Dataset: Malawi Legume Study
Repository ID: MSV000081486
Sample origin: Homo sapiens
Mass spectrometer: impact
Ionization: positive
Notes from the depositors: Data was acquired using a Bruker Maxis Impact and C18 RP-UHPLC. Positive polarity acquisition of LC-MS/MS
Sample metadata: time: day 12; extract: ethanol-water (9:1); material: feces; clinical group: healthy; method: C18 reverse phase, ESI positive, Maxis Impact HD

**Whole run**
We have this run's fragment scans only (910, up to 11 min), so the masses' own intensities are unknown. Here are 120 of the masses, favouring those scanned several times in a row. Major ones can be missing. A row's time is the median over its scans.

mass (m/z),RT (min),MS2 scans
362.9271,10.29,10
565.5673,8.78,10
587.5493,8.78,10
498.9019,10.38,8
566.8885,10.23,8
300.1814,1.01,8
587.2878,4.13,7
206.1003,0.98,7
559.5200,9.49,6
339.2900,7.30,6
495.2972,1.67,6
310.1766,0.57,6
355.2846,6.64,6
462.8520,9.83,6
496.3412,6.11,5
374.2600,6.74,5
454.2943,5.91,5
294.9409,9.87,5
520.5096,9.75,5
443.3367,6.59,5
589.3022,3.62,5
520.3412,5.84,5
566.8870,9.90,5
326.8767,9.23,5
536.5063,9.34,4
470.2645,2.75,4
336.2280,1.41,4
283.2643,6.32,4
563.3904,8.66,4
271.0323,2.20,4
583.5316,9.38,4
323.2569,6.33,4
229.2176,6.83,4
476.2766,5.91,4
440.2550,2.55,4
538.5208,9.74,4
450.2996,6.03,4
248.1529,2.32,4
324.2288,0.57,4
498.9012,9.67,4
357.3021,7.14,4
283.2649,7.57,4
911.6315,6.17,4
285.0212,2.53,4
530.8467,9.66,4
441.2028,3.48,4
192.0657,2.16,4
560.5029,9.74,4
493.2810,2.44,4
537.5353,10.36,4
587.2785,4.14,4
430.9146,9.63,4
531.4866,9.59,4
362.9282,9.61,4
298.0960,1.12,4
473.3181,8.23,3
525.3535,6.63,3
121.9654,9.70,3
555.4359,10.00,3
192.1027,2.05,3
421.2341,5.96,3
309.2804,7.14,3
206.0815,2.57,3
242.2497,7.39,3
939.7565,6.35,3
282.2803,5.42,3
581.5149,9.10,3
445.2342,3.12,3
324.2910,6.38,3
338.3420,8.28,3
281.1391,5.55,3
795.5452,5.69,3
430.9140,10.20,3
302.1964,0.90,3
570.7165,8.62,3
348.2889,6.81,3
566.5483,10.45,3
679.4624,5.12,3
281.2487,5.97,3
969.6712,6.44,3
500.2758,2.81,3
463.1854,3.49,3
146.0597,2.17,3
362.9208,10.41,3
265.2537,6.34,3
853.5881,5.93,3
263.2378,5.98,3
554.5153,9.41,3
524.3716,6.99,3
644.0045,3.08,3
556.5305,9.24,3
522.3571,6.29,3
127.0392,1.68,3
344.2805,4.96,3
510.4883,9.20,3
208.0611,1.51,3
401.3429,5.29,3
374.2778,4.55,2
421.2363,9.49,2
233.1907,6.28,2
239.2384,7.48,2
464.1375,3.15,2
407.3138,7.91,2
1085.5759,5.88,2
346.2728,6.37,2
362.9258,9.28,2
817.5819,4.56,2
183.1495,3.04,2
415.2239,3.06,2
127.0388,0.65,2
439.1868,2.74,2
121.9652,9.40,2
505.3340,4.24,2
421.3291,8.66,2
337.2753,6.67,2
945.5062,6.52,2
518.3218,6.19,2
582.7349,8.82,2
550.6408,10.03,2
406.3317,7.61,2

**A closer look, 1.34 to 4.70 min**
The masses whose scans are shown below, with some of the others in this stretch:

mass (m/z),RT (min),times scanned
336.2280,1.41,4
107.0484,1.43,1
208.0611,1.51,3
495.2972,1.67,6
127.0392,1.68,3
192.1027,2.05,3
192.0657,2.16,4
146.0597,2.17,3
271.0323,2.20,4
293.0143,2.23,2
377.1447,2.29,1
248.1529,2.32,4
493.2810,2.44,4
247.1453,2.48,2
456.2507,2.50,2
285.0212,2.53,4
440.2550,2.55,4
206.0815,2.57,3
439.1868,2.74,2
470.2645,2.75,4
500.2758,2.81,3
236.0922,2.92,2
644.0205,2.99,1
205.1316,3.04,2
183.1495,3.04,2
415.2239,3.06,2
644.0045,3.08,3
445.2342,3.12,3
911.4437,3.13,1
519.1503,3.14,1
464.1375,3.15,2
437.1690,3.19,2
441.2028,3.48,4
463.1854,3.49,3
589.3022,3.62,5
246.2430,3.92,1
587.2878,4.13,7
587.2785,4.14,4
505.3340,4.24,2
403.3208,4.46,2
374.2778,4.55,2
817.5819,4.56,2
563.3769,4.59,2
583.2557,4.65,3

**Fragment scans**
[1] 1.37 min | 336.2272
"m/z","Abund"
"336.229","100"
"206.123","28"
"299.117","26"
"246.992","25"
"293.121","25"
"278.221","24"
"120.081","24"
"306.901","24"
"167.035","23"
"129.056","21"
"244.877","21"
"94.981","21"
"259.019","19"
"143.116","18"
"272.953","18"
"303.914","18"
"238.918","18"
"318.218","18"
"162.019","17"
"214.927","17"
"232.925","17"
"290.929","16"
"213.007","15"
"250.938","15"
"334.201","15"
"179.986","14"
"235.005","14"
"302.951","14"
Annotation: Tentative composition C18H30N3O3+. A better scan would help confirm this. Some main peaks are unassigned, so the spectrum may be mixed.

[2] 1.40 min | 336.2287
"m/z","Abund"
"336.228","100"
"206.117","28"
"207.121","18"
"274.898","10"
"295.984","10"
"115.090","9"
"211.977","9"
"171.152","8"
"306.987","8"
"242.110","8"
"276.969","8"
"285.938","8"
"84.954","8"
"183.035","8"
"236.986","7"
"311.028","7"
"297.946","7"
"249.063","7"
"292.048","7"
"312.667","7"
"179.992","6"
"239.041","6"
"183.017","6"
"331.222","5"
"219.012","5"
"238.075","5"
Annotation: The ion is C18H30N3O3+. A better scan would help confirm this.

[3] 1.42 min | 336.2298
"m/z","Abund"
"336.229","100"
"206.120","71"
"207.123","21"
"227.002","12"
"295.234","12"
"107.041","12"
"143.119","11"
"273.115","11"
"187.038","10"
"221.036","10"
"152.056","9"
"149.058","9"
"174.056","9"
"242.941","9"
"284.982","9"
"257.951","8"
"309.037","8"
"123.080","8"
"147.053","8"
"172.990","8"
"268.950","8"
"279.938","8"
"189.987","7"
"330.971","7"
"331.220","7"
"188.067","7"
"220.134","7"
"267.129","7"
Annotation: The ion is C18H30N3O3+. A better scan would help confirm this. Some main peaks are unassigned, so the spectrum may be mixed.

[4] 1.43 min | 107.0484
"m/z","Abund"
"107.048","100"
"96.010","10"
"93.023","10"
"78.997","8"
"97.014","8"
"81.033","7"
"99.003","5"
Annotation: The ion is C7H7O+. A better scan would help confirm this.

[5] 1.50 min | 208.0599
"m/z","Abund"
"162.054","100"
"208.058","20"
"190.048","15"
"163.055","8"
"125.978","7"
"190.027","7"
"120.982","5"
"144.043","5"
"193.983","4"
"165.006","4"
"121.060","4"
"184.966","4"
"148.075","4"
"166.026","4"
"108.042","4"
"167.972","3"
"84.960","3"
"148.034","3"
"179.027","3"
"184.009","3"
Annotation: C10H10NO4+; most likely C10H9NO4 as [M+H]+. No structure assigned. A better scan would help confirm this.
Annotated peaks: 162.054 C9H8NO2+; 208.058 C10H10NO4+ (precursor)

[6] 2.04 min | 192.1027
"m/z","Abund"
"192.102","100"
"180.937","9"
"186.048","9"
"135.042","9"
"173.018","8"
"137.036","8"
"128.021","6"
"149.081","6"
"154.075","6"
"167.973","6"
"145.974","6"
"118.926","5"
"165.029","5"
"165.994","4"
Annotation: Tentative composition C11H14NO2+. A better scan would help confirm this.

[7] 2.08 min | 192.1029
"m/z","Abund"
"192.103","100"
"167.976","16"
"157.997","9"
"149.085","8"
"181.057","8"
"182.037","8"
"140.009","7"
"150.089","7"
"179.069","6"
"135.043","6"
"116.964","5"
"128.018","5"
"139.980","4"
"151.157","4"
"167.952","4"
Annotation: Tentative composition C11H14NO2+. A better scan would help confirm this.

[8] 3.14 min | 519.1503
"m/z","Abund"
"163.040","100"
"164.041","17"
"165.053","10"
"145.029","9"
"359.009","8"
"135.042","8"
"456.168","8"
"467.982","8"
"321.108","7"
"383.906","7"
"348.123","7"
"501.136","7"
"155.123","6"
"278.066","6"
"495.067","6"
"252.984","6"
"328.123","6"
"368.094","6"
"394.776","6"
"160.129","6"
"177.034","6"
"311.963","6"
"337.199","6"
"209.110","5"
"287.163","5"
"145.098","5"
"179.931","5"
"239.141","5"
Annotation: Tentative composition C25H27O12+.
Annotated peaks: 145.029 C9H5O2+; 163.040 C9H7O3+; 252.984 C6H5O11+; 287.163 C18H23O3+; 501.136 C25H25O11+

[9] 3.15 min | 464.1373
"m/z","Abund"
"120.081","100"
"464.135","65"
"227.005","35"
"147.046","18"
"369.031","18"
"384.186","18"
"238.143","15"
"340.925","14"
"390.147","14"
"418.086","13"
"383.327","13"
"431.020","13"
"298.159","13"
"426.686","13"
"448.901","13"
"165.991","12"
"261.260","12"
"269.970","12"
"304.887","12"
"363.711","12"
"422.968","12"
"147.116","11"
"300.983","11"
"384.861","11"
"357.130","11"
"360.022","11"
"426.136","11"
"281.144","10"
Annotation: Low-mass fragments fit 120.081 C8H10N+. Possible markers: 120.081 (phenylalanine immonium).

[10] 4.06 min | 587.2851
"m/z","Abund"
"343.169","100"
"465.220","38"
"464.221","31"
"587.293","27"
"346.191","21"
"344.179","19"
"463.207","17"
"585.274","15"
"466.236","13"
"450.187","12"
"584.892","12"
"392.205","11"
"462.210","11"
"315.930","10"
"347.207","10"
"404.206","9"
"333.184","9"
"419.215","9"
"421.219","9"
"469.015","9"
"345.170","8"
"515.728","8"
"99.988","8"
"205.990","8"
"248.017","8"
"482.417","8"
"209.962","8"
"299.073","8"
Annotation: C33H39N4O6+; most likely C33H38N4O6 as [M+H]+. No structure assigned. A better scan would help confirm this.
Ranked candidates for C33H38N4O6 [M+H]+: C=CC1=C(C)C(Cc2[nH]c(C=c3[nH]c(=CC4=NC(=O)C(C)C4=CC)c(C)c3CCC(=O)O)c(CCC(=O)O)c2C)NC1=O, p=38%; not listed, p=62%
Annotated peaks: 333.184 C23H25O2+; 343.169 C24H23O2+; 344.179 C22H22N3O+; 346.191 C22H24N3O+; 347.207 C18H27N4O3+; 392.205 C21H30NO6+; 404.206 C22H30NO6+; 421.219 C30H29O2+; 462.210 C31H28NO3+; 465.220 C30H29N2O3+; 587.293 C33H39N4O6+ (precursor)

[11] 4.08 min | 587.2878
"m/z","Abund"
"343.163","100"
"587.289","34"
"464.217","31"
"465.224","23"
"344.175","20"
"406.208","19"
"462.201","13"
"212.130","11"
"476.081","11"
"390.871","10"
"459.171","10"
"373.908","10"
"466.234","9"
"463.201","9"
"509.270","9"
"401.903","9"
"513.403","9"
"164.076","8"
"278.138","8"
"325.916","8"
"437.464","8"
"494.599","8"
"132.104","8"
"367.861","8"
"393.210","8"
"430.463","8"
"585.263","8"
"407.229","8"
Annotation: Tentative composition C33H39N4O6+.
Ranked candidates for C33H38N4O6 [M+H]+: C=CC1=C(C)C(Cc2[nH]c(C=c3[nH]c(=CC4=NC(=O)C(C)C4=CC)c(C)c3CCC(=O)O)c(CCC(=O)O)c2C)NC1=O, p=7%; Phycourobilin, C=CC1=C(C)C(CC2=NC(=Cc3[nH]c(CC4NC(=O)C(C)=C4C=C)c(C)c3CCC(=O)O)C(CCC(=O)O)=C2C)NC1=O, p=3%; not listed, p=90%
Annotated peaks: 212.130 C11H18NO3+; 278.138 C15H20NO4+; 344.175 C22H22N3O+; 393.210 C26H25N4+; 407.229 C20H31N4O5+; 459.171 C30H23N2O3+; 462.201 C26H28N3O5+; 464.217 C26H30N3O5+; 465.224 C28H33O6+; 466.234 C26H32N3O5+; 587.289 C33H39N4O6+ (precursor)

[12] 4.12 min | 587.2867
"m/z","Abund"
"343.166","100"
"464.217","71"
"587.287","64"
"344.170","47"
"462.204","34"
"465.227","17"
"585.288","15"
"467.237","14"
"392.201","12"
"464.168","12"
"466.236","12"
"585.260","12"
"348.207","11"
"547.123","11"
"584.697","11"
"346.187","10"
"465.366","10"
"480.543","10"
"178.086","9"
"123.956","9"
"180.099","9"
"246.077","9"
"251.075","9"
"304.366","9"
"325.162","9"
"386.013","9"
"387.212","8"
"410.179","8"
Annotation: Tentative composition C33H39N4O6+.
Ranked candidates for C33H38N4O6 [M+H]+: Phycourobilin, C=CC1=C(C)C(CC2=NC(=Cc3[nH]c(CC4NC(=O)C(C)=C4C=C)c(C)c3CCC(=O)O)C(CCC(=O)O)=C2C)NC1=O, p=33%; C=CC1=C(C)C(Cc2[nH]c(C=c3[nH]c(=CC4=NC(=O)C(C)C4=CC)c(C)c3CCC(=O)O)c(CCC(=O)O)c2C)NC1=O, p=13%; C=CC1=C(C)C(Cc2[nH]c(C=c3[nH]c(=CC4=NC(=O)C(C)C4CC)c(C)c3CCC(=O)O)c(C=CC(=O)O)c2C)NC1=O, p=4%; not listed, p=50%
Annotated peaks: 178.086 C10H12NO2+; 246.077 C13H12NO4+; 343.166 C19H23N2O4+; 348.207 C22H26N3O+; 387.212 C30H27+; 392.201 C28H26NO+; 464.217 C26H30N3O5+; 467.237 C30H31N2O3+; 587.287 C33H39N4O6+ (precursor)

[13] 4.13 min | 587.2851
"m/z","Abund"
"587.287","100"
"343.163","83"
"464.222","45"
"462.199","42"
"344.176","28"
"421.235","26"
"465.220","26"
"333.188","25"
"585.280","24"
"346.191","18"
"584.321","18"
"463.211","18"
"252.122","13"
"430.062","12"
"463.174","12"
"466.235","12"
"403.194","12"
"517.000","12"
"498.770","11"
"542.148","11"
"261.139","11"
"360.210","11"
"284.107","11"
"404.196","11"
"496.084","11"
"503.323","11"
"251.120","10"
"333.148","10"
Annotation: C33H39N4O6+; most likely C33H38N4O6 as [M+H]+. No structure assigned. A better scan would help confirm this.
Ranked candidates for C33H38N4O6 [M+H]+: C=CC1=C(C)C(Cc2[nH]c(C=c3[nH]c(=CC4=NC(=O)C(C)C4=CC)c(C)c3CCC(=O)O)c(CCC(=O)O)c2C)NC1=O, p=38%; not listed, p=62%
Annotated peaks: 261.139 C18H17N2+; 284.107 C20H14NO+; 333.148 C22H21O3+; 344.176 C22H22N3O+; 346.191 C22H24N3O+; 360.210 C23H26N3O+; 404.196 C24H26N3O3+; 463.211 C28H31O6+; 465.220 C30H29N2O3+

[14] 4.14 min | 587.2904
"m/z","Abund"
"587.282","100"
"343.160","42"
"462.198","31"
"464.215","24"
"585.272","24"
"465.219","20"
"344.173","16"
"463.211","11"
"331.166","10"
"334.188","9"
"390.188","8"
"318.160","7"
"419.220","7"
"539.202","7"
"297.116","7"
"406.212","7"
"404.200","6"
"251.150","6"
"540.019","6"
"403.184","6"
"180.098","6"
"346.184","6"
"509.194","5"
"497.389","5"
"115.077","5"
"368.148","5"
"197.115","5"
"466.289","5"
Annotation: C33H39N4O6+; most likely C33H38N4O6 as [M+H]+. No structure assigned. A better scan would help confirm this.
Ranked candidates for C33H38N4O6 [M+H]+: C=CC1=C(C)C(Cc2[nH]c(C=c3[nH]c(=CC4=NC(=O)C(C)C4=CC)c(C)c3CCC(=O)O)c(CCC(=O)O)c2C)NC1=O, p=38%; not listed, p=62%
Annotated peaks: 180.098 C5H14N3O4+; 197.115 C6H17N2O5+; 318.160 C20H20N3O+; 331.166 C18H23N2O4+; 343.160 C14H23N4O6+; 368.148 C21H22NO5+; 390.188 C28H24NO+; 403.184 C21H27N2O6+; 406.212 C24H28N3O3+; 463.211 C28H31O6+; 464.215 C26H30N3O5+; 465.219 C30H29N2O3+; 466.289 C31H36N3O+; 587.282 C33H39N4O6+ (precursor)

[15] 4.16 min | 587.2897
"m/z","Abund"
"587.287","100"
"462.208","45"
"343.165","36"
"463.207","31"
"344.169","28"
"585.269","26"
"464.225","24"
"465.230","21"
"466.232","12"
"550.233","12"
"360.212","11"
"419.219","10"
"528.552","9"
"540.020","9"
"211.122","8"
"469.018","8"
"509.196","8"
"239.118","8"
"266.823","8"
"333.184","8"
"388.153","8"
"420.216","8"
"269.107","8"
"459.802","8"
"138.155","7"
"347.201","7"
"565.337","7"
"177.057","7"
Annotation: C33H39N4O6+; most likely C33H38N4O6 as [M+H]+. No structure assigned. Likely class: Tetrapyrroles and derivatives. A better scan would help confirm this.
Ranked candidates for C33H38N4O6 [M+H]+: C=CC1=C(C)C(Cc2[nH]c(C=c3[nH]c(=CC4=NC(=O)C(C)C4=CC)c(C)c3CCC(=O)O)c(CCC(=O)O)c2C)NC1=O, p=38%; not listed, p=62%
Annotated peaks: 211.122 C14H15N2+; 239.118 C15H15N2O+; 269.107 C19H13N2+; 333.184 C23H25O2+; 343.165 C19H23N2O4+; 347.201 C24H27O2+; 360.212 C16H30N3O6+; 462.208 C31H28NO3+; 464.225 C31H30NO3+; 466.232 C26H32N3O5+; 587.287 C33H39N4O6+ (precursor)

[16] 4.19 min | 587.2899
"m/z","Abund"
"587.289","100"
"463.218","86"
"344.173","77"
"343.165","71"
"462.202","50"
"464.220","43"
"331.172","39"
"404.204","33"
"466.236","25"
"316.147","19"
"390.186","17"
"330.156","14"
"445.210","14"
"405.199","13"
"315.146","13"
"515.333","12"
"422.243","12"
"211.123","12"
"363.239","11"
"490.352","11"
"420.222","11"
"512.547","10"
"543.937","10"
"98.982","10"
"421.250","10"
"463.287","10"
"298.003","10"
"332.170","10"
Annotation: C33H39N4O6+; most likely C33H38N4O6 as [M+H]+. No structure assigned. A better scan would help confirm this.
Ranked candidates for C33H38N4O6 [M+H]+: C=CC1=C(C)C(Cc2[nH]c(C=c3[nH]c(=CC4=NC(=O)C(C)C4=CC)c(C)c3CCC(=O)O)c(CCC(=O)O)c2C)NC1=O, p=42%; not listed, p=58%
Annotated peaks: 211.123 C14H15N2+; 315.146 C16H19N4O3+; 331.172 C23H23O2+; 343.165 C19H23N2O4+; 363.239 C19H31N4O3+; 390.186 C28H24NO+; 404.204 C29H26NO+; 405.199 C28H25N2O+; 422.243 C25H32N3O3+; 462.202 C26H28N3O5+; 587.289 C33H39N4O6+ (precursor)

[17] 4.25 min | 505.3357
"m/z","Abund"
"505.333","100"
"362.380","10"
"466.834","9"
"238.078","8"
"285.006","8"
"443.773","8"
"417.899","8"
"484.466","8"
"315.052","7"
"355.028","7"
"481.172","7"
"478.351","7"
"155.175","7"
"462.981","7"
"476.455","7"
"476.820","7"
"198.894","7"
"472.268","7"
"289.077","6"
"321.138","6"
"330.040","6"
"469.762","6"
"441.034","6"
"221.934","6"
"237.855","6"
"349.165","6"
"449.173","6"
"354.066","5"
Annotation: Tentative composition C24H50NaO9+. This ion alone may not settle the call.

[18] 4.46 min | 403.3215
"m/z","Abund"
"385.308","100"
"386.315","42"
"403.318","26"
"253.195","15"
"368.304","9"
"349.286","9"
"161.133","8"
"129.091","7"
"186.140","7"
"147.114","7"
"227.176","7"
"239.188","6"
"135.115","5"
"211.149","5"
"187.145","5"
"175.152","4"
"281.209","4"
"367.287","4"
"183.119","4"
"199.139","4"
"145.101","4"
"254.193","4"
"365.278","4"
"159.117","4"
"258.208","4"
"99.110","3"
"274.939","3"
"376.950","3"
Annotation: C26H43O3+; most likely C26H42O3 as [M+H]+. No structure assigned.
Annotated peaks: 129.091 C7H13O2+; 145.101 C11H13+; 161.133 C12H17+; 211.149 C16H19+; 349.286 C26H37+; 385.308 C26H41O2+; 403.318 C26H43O3+ (precursor)

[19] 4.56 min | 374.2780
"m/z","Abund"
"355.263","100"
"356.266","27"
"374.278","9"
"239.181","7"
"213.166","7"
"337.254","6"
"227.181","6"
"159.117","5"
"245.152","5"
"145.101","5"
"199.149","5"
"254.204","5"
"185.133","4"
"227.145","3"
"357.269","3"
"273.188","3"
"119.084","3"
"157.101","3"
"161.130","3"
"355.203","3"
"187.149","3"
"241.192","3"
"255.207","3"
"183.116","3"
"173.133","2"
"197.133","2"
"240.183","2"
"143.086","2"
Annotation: Low-mass fragments fit 159.117 C12H15+. Ranked ion formulas (unconfirmed): C22H36N3O2+, score 0.19.

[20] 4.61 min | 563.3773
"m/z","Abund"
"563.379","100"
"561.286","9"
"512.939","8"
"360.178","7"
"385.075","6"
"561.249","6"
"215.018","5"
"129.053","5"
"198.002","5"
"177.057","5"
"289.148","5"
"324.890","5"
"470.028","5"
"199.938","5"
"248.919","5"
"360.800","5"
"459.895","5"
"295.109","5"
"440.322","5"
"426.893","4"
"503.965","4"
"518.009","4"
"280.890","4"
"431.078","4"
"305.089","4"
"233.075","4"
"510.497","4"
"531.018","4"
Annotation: The ion is C27H56NaO10+. This ion alone may not settle the call.

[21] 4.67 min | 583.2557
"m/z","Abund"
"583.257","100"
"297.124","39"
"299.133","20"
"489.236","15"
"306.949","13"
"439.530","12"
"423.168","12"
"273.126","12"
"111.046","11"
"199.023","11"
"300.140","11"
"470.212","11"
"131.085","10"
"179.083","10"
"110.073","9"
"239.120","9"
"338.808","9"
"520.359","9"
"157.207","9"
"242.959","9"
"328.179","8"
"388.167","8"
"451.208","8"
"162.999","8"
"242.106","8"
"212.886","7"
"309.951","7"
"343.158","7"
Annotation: Tentative composition C33H35N4O6+.
Ranked candidates for C33H34N4O6 [M+H]+: C=Cc1c(C=C2NC(=O)C(CCC(=O)O)=C2C)[nH]c(C=c2[nH]c(=CC3=NC(=O)C(CCC(=O)O)=C3C)c(C)c2C=C)c1C, p=7%; C=CC1=C(C)C(=O)NC1=Cc1[nH]c(Cc2[nH]c3c(c2CCC(=O)O)C(C)C2=C(C=C)C(=O)NC2=C3)c(CCC(=O)O)c1C, p=3%; not listed, p=90%
Annotated peaks: 131.085 C10H11+; 162.999 C3H3N2O6+; 179.083 C9H11N2O2+; 199.023 C8H7O6+; 297.124 C17H17N2O3+; 299.133 C12H19N4O5+; 300.140 C21H18NO+; 328.179 C22H22N3+; 343.158 C21H19N4O+; 489.236 C29H33N2O5+; 583.257 C33H35N4O6+ (precursor)

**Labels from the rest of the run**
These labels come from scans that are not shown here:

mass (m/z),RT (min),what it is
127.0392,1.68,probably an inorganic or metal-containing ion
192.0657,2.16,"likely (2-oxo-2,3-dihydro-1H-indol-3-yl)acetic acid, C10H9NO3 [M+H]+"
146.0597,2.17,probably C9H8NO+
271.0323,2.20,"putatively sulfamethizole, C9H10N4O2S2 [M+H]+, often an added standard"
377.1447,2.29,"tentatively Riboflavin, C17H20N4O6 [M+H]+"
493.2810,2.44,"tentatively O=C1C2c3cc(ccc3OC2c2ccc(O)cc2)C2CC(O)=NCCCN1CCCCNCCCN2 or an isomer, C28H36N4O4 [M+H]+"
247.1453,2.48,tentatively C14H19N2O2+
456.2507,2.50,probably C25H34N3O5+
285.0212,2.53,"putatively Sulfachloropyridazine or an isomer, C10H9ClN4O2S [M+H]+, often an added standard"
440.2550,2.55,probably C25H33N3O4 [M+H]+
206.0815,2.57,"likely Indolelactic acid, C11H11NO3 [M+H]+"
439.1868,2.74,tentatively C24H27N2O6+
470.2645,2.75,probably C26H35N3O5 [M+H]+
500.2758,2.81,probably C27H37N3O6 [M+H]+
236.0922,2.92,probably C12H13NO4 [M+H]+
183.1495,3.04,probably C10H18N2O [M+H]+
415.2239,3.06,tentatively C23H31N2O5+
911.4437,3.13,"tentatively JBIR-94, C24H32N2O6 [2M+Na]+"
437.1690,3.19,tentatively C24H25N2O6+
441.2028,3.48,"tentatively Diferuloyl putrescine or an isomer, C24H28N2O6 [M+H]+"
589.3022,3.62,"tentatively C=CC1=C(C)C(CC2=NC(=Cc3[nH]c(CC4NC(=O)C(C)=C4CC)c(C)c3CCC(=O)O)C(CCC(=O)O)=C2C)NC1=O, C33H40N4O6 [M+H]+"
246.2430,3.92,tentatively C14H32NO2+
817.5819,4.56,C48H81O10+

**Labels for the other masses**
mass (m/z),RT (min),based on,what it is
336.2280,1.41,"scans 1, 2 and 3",tentatively C18H30N3O3+ (the spectrum may be mixed)
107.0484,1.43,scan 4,probably C7H7O+
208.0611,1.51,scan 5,probably C10H9NO4 [M+H]+
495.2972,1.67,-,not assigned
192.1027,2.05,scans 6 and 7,tentatively C11H14NO2+
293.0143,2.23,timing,"probably [M+Na]+ of the molecule that gives 271.0323 (putatively sulfamethizole), often an added standard"
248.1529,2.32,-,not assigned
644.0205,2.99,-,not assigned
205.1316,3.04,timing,probably [M+Na]+ of the molecule that gives 183.1495 (C10H18N2O)
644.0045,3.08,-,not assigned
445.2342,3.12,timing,probably [M+H]+ of the molecule that gives 911.4437 (tentatively JBIR-94)
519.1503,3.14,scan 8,tentatively C25H27O12+
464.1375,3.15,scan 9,not assigned
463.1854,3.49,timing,probably [M+Na]+ of the molecule that gives 441.2028 (tentatively Diferuloyl putrescine or an isomer)
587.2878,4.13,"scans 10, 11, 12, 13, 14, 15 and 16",probably C33H38N4O6 [M+H]+
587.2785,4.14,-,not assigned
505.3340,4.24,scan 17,tentatively C24H50NaO9+
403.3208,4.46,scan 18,probably C26H42O3 [M+H]+
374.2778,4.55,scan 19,not assigned
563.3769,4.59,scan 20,probably C27H56NaO10+
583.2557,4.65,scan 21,tentatively C33H35N4O6+

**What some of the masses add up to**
- At 2.20 min, 2 masses probably come from one molecule, putatively sulfamethizole (C9H10N4O2S2), often an added standard: 271.0323 [M+H]+ and 293.0143 [M+Na]+.
- At 3.04 min, 2 masses probably come from one molecule, C10H18N2O: 183.1495 [M+H]+ and 205.1316 [M+Na]+.
- At 3.13 min, 2 masses probably come from one molecule, tentatively JBIR-94 (C24H32N2O6): 911.4437 [2M+Na]+ and 445.2342 [M+H]+.
- At 3.48 min, 2 masses probably come from one molecule, tentatively Diferuloyl putrescine or an isomer (C24H28N2O6): 441.2028 [M+H]+ and 463.1854 [M+Na]+.